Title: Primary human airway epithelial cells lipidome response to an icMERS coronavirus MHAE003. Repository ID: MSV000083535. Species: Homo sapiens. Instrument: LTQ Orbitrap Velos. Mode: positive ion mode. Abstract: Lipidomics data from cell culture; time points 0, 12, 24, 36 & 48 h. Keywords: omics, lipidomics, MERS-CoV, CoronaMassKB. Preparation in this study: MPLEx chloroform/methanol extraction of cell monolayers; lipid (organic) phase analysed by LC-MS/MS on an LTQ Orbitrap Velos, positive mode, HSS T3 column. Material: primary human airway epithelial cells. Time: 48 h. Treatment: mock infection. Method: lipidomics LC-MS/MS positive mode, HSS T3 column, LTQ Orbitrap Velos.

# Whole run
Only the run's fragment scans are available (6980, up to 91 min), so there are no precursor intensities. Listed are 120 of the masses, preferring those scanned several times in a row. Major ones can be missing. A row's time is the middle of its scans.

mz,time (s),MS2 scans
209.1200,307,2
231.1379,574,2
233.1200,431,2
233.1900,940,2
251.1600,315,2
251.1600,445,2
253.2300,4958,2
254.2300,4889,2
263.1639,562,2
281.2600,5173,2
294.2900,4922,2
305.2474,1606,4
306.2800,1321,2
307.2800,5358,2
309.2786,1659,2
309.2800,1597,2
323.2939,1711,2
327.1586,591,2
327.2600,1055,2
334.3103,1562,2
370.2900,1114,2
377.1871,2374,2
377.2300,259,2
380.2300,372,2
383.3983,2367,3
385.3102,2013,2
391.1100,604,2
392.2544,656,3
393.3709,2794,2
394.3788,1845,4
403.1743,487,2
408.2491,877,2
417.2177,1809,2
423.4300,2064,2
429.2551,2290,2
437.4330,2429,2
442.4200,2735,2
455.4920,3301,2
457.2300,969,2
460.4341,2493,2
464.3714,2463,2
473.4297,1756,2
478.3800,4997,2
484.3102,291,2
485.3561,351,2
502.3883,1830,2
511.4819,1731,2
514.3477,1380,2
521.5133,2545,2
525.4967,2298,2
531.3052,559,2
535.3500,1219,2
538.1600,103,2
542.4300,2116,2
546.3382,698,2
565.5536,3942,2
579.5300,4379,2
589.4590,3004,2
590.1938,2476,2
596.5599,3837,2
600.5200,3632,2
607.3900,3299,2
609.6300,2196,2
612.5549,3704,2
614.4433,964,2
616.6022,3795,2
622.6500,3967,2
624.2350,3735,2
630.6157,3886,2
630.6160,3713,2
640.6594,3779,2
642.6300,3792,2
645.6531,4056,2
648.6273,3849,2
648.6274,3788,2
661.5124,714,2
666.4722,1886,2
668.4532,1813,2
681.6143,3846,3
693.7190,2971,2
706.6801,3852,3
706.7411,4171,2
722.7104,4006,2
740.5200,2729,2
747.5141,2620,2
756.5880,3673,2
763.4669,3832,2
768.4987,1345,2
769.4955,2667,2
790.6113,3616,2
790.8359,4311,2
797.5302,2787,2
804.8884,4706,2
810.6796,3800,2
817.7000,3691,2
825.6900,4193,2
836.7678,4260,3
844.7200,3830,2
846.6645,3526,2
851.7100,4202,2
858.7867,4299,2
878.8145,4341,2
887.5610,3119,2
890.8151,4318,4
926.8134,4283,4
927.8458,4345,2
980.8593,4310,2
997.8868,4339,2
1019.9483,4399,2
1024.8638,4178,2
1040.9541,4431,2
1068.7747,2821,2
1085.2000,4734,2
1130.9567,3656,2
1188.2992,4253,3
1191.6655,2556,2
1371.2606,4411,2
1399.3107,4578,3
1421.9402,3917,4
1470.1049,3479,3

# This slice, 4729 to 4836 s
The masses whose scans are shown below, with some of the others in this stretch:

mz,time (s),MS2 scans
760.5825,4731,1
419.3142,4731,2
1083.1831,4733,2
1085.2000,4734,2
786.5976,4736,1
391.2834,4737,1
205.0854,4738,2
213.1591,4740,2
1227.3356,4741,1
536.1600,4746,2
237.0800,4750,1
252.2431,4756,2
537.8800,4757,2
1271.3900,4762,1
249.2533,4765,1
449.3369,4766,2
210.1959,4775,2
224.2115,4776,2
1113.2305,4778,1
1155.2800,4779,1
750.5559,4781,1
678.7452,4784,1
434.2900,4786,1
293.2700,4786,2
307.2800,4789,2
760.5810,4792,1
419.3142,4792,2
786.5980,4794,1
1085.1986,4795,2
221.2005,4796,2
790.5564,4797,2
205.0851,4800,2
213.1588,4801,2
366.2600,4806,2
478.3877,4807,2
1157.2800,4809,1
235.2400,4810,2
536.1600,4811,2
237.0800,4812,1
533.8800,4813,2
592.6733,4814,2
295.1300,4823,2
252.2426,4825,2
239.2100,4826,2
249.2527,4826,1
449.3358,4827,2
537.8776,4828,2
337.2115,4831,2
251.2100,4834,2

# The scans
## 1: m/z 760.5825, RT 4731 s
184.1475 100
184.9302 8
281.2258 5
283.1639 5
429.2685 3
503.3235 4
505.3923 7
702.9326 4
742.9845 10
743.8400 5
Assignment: The ion is C42H83NO8P+.

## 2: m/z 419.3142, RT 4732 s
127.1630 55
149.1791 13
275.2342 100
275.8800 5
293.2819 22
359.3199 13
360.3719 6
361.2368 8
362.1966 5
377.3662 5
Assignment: Ion formula probably C26H43O4+.

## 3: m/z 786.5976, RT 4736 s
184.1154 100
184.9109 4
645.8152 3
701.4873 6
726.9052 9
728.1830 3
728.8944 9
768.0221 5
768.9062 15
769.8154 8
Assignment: Ion formula probably C44H85NO8P+. Much of the strong signal is not assigned to this ion.

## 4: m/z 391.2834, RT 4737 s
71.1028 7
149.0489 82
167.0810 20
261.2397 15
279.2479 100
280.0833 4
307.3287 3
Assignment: Ion formula probably C24H39O4+. This scan alone may not settle the call. Much of the strong signal is not assigned to this ion.

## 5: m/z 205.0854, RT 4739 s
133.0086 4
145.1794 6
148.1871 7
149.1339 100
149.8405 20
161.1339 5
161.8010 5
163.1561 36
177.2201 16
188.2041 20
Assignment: Ion formula probably C12H13O3+. This scan alone may not settle the call. Much of the strong signal is not assigned to this ion.

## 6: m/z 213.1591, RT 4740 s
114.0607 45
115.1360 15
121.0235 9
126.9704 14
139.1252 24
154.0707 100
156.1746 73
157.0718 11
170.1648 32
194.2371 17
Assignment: Ion formula probably C11H21N2O2+. Much of the strong signal is not assigned to this ion.

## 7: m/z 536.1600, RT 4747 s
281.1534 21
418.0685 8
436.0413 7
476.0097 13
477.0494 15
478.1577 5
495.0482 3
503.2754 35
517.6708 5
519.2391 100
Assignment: Likely siloxane background ion. This scan alone may not settle the call.

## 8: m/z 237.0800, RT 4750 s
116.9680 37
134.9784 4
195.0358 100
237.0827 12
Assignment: Likely inorganic or metal-containing ion.

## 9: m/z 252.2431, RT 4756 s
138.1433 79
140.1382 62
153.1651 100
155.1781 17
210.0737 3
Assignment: The ion is C15H30N3+. This scan alone may not settle the call. Much of the strong signal is not assigned to this ion.

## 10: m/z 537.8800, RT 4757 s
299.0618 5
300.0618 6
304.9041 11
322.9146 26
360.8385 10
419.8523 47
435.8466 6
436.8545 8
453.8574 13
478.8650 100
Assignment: Likely inorganic or metal-containing ion.

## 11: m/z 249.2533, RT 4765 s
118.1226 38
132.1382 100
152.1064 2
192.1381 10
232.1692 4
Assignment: Small ions: 132.1382 C7H18NO+, 118.1226 C6H16NO+. No formula scored well. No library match.

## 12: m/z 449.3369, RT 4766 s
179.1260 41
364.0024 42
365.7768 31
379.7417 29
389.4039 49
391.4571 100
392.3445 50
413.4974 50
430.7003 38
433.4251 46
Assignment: Ion formula probably C26H45N2O4+. This scan alone may not settle the call. Much of the strong signal is not assigned to this ion.

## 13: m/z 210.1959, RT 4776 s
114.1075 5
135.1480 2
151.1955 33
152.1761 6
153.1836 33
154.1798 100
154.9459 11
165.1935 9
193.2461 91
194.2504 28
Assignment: The ion is C12H24N3+. This scan alone may not settle the call. Much of the strong signal is not assigned to this ion.

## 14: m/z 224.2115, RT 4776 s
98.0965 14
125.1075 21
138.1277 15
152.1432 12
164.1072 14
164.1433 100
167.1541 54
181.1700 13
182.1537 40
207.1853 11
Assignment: Ion C13H26N3+, likely [M+H]+ of C13H25N3; structure open.
Peak assignments: m/z 207.1853 C13H23N2+ loss of NH3 | m/z 181.1700 C11H21N2+ loss of C2H5N | m/z 167.1541 C10H19N2+ loss of C3H7N | m/z 164.1433 C11H18N+ loss of C2H8N2 | m/z 152.1432 C10H18N+ loss of C3H8N2 | m/z 138.1277 C9H16N+ loss of C4H10N2 | m/z 125.1075 C7H13N2+ loss of C6H13N | m/z 98.0965 C6H12N+ loss of C7H14N2
Structure candidates for C13H25N3 [M+H]+, most likely first: CC(C)C1N2CC3(C)CN1CC(C)(C2)C3N 11% | other 89%

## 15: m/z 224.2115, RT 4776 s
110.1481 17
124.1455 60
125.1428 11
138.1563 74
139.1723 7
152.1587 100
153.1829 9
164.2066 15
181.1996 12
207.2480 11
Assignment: The ion is C13H26N3+. This scan alone may not settle the call. Much of the strong signal is not assigned to this ion.

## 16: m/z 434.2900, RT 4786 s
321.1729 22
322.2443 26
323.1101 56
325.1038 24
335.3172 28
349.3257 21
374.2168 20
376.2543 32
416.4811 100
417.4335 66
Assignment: Ion formula probably C25H40NO5+. This scan alone may not settle the call. Much of the strong signal is not assigned to this ion.

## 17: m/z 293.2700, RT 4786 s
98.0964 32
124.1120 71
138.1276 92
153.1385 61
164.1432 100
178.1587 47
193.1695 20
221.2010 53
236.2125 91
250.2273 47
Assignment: Formula candidates: C17H33N4+ 0.85. The first would be C17H32N4 as [M+H]+. Assuming C17H33N4+: fragment formulas: 250.2273 C15H28N3+, 236.2125 C14H26N3+, 221.2010 C14H25N2+, 193.1695 C12H21N2+, 178.1587 C12H20N+, 164.1432 C11H18N+, 153.1385 C9H17N2+, 138.1276 C9H16N+, 124.1120 C8H14N+, 98.0964 C6H12N+. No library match.

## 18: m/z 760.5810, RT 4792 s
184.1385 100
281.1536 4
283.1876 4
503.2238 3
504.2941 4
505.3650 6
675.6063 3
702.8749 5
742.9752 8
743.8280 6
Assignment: Ion formula probably C42H83NO8P+. Class: Glycerophospholipids.
Peak assignments: m/z 505.3650 C27H54O6P+ | m/z 281.1536 C19H21O2+

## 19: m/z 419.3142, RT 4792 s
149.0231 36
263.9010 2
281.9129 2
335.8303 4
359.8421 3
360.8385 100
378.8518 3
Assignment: Ion C26H43O4+, likely [M+H]+ of C26H42O4; structure open. Much of the strong signal is not assigned to this ion.

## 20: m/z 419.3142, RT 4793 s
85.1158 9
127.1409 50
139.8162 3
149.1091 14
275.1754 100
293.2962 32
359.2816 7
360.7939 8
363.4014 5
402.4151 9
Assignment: Ion formula probably C26H43O4+. This scan alone may not settle the call. Much of the strong signal is not assigned to this ion.

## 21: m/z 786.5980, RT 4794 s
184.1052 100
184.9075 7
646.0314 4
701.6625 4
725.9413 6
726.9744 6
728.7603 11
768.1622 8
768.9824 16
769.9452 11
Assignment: Ion formula probably C44H85NO8P+. This scan alone may not settle the call. Much of the strong signal is not assigned to this ion.

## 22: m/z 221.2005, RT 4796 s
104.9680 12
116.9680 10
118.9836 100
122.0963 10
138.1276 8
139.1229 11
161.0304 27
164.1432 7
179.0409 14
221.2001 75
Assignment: Ion formula probably C14H25N2+. This ion alone may not settle the call.

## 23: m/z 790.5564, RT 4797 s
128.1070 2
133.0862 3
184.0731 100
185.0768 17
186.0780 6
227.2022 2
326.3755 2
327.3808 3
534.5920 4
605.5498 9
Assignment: Ion C42H81NO10P+, likely [M+H]+ of C42H80NO10P; structure open. Class: Glycerophospholipids.
Peak assignments: m/z 605.5498 C39H73O4+ loss of C3H8NO6P | m/z 184.0731 C5H15NO4P+

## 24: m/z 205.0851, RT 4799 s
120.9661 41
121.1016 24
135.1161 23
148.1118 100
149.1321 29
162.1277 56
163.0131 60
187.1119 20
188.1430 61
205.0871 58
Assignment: Small ions: 121.1016 C9H13+. No formula scored well. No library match.

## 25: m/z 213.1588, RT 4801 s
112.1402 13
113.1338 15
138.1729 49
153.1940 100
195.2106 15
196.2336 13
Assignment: Ion formula probably C11H21N2O2+. Much of the strong signal is not assigned to this ion.

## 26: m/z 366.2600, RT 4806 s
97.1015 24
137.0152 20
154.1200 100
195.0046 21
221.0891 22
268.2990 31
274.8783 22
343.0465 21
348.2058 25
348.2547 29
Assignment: Small ions: 97.1015 C7H13+. No formula scored well. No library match.

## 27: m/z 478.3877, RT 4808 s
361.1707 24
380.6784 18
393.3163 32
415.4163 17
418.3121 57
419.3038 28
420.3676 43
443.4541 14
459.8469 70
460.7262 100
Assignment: Ion formula probably C29H52NO4+.

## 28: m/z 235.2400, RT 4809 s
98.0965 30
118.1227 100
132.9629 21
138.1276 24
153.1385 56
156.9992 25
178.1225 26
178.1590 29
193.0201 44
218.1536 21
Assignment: The ion at 118.1227 would be the monomer if this is a proton-bound dimer. Small ions: 118.1227 C6H16NO+. No formula scored well. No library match.

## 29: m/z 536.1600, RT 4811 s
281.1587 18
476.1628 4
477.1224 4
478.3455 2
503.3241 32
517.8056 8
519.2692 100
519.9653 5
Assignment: Likely siloxane background ion. This scan alone may not settle the call.

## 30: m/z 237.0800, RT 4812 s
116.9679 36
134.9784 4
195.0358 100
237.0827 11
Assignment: Likely inorganic or metal-containing ion.

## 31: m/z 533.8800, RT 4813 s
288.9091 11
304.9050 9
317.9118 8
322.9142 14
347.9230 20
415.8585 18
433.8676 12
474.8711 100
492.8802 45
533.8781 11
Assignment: Likely inorganic or metal-containing ion.

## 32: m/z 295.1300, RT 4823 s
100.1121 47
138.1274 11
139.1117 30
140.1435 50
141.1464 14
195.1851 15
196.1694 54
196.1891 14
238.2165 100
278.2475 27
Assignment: Small ions: 140.1435 C9H18N+, 138.1274 C9H16N+, 100.1121 C6H14N+. No formula scored well. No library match.

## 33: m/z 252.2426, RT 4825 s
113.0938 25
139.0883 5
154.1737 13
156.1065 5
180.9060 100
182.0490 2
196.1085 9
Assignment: The ion is C15H30N3+. This scan alone may not settle the call. Much of the strong signal is not assigned to this ion.

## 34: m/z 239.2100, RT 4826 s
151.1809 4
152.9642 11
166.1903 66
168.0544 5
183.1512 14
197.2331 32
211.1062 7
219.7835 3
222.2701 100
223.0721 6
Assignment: The ion is C14H27N2O+. This scan alone may not settle the call. Much of the strong signal is not assigned to this ion.

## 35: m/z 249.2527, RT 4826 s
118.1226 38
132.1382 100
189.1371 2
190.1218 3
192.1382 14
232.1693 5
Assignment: Small ions: 132.1382 C7H18NO+, 118.1226 C6H16NO+. No formula scored well. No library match.

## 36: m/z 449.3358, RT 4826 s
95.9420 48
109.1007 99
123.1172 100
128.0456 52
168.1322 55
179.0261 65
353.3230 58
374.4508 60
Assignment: Ion formula probably C26H45N2O4+.

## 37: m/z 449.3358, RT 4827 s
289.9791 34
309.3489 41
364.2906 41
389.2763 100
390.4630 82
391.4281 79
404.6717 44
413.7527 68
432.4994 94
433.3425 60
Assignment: Ion formula probably C26H45N2O4+.

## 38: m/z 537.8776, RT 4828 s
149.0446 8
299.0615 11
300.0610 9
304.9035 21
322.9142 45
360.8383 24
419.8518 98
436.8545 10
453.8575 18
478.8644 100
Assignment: Likely inorganic or metal-containing ion.

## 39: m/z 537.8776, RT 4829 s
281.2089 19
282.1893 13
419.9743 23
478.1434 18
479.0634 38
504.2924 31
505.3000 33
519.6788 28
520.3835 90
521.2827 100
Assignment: Likely inorganic or metal-containing ion. This scan alone may not settle the call.

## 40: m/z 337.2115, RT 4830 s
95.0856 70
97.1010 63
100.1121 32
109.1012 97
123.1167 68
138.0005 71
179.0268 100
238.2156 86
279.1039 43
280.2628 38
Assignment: Small ions: 123.1167 C9H15+, 109.1012 C8H13+, 100.1121 C6H14N+, 97.1010 C7H13+, 95.0856 C7H11+. No formula scored well. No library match.

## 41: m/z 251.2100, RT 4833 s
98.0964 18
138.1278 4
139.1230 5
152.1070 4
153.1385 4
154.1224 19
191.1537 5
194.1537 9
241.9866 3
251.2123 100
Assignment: Formula candidates: C15H27N2O+ 0.79. The first would be C15H26N2O as [M+H]+. Assuming C15H27N2O+: assigned ions: 194.1537 C12H20NO+, 191.1537 C12H19N2+, 154.1224 C9H16NO+, 153.1385 C9H17N2+, 152.1070 C9H14NO+, 139.1230 C8H15N2+, 138.1278 C9H16N+, 98.0964 C6H12N+. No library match.

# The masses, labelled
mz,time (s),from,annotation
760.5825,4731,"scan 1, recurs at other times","probably C42H83NO8P+ (perhaps background, or a peak's tail)"
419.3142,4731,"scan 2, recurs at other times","tentatively C26H43O4+ (perhaps background, or a peak's tail)"
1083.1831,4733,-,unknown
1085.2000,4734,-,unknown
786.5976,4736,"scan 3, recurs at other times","tentatively C44H85NO8P+ (the spectrum may be mixed) (perhaps background, or a peak's tail)"
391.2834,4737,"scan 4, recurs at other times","tentatively C24H39O4+ (the spectrum may be mixed) (perhaps background, or a peak's tail)"
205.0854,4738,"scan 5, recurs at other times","tentatively C12H13O3+ (the spectrum may be mixed) (perhaps background, or a peak's tail)"
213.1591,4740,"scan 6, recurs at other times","tentatively C11H21N2O2+ (the spectrum may be mixed) (perhaps background, or a peak's tail)"
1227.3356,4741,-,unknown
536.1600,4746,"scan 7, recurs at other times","probably a siloxane background ion (perhaps background, or a peak's tail)"
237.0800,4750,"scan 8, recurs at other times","probably an inorganic or metal-containing ion (perhaps background, or a peak's tail)"
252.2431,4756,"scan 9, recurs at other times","probably C15H30N3+ (the spectrum may be mixed) (perhaps background, or a peak's tail)"
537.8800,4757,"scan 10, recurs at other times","probably an inorganic or metal-containing ion (perhaps background, or a peak's tail)"
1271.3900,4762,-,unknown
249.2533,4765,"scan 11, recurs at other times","unknown (perhaps background, or a peak's tail)"
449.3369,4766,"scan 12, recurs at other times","tentatively C26H45N2O4+ (the spectrum may be mixed) (perhaps background, or a peak's tail)"
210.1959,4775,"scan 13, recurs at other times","probably C12H24N3+ (the spectrum may be mixed) (perhaps background, or a peak's tail)"
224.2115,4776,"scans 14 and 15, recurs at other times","probably C13H25N3 [M+H]+ (perhaps background, or a peak's tail)"
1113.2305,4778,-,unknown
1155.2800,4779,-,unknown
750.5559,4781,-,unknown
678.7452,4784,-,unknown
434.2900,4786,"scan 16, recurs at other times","tentatively C25H40NO5+ (the spectrum may be mixed) (perhaps background, or a peak's tail)"
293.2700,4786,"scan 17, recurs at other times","unknown (perhaps background, or a peak's tail)"
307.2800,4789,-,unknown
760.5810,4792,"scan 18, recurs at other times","tentatively C42H83NO8P+ (perhaps background, or a peak's tail)"
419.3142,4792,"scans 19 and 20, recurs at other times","probably C26H42O4 [M+H]+ (the spectrum may be mixed) (perhaps background, or a peak's tail)"
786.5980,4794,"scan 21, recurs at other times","tentatively C44H85NO8P+ (the spectrum may be mixed) (perhaps background, or a peak's tail)"
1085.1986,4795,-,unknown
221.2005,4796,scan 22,tentatively C14H25N2+
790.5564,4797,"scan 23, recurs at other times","probably C42H80NO10P [M+H]+ (perhaps background, or a peak's tail)"
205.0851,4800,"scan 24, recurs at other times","unknown (perhaps background, or a peak's tail)"
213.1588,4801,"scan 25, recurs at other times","tentatively C11H21N2O2+ (the spectrum may be mixed) (perhaps background, or a peak's tail)"
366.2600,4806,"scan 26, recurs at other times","unknown (perhaps background, or a peak's tail)"
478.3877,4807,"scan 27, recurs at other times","tentatively C29H52NO4+ (perhaps background, or a peak's tail)"
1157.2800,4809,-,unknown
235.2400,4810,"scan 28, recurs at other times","unknown (perhaps background, or a peak's tail)"
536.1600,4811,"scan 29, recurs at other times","probably a siloxane background ion (perhaps background, or a peak's tail)"
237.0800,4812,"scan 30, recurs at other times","probably an inorganic or metal-containing ion (perhaps background, or a peak's tail)"
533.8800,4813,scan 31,probably an inorganic or metal-containing ion
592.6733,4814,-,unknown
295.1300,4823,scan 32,unknown
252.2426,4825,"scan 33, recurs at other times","probably C15H30N3+ (the spectrum may be mixed) (perhaps background, or a peak's tail)"
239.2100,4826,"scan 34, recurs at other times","probably C14H27N2O+ (the spectrum may be mixed) (perhaps background, or a peak's tail)"
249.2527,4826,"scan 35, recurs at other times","unknown (perhaps background, or a peak's tail)"
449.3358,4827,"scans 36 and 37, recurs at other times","tentatively C26H45N2O4+ (perhaps background, or a peak's tail)"
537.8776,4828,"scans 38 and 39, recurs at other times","probably an inorganic or metal-containing ion (perhaps background, or a peak's tail)"
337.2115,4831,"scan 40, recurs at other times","unknown (perhaps background, or a peak's tail)"
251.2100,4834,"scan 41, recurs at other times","unknown (perhaps background, or a peak's tail)"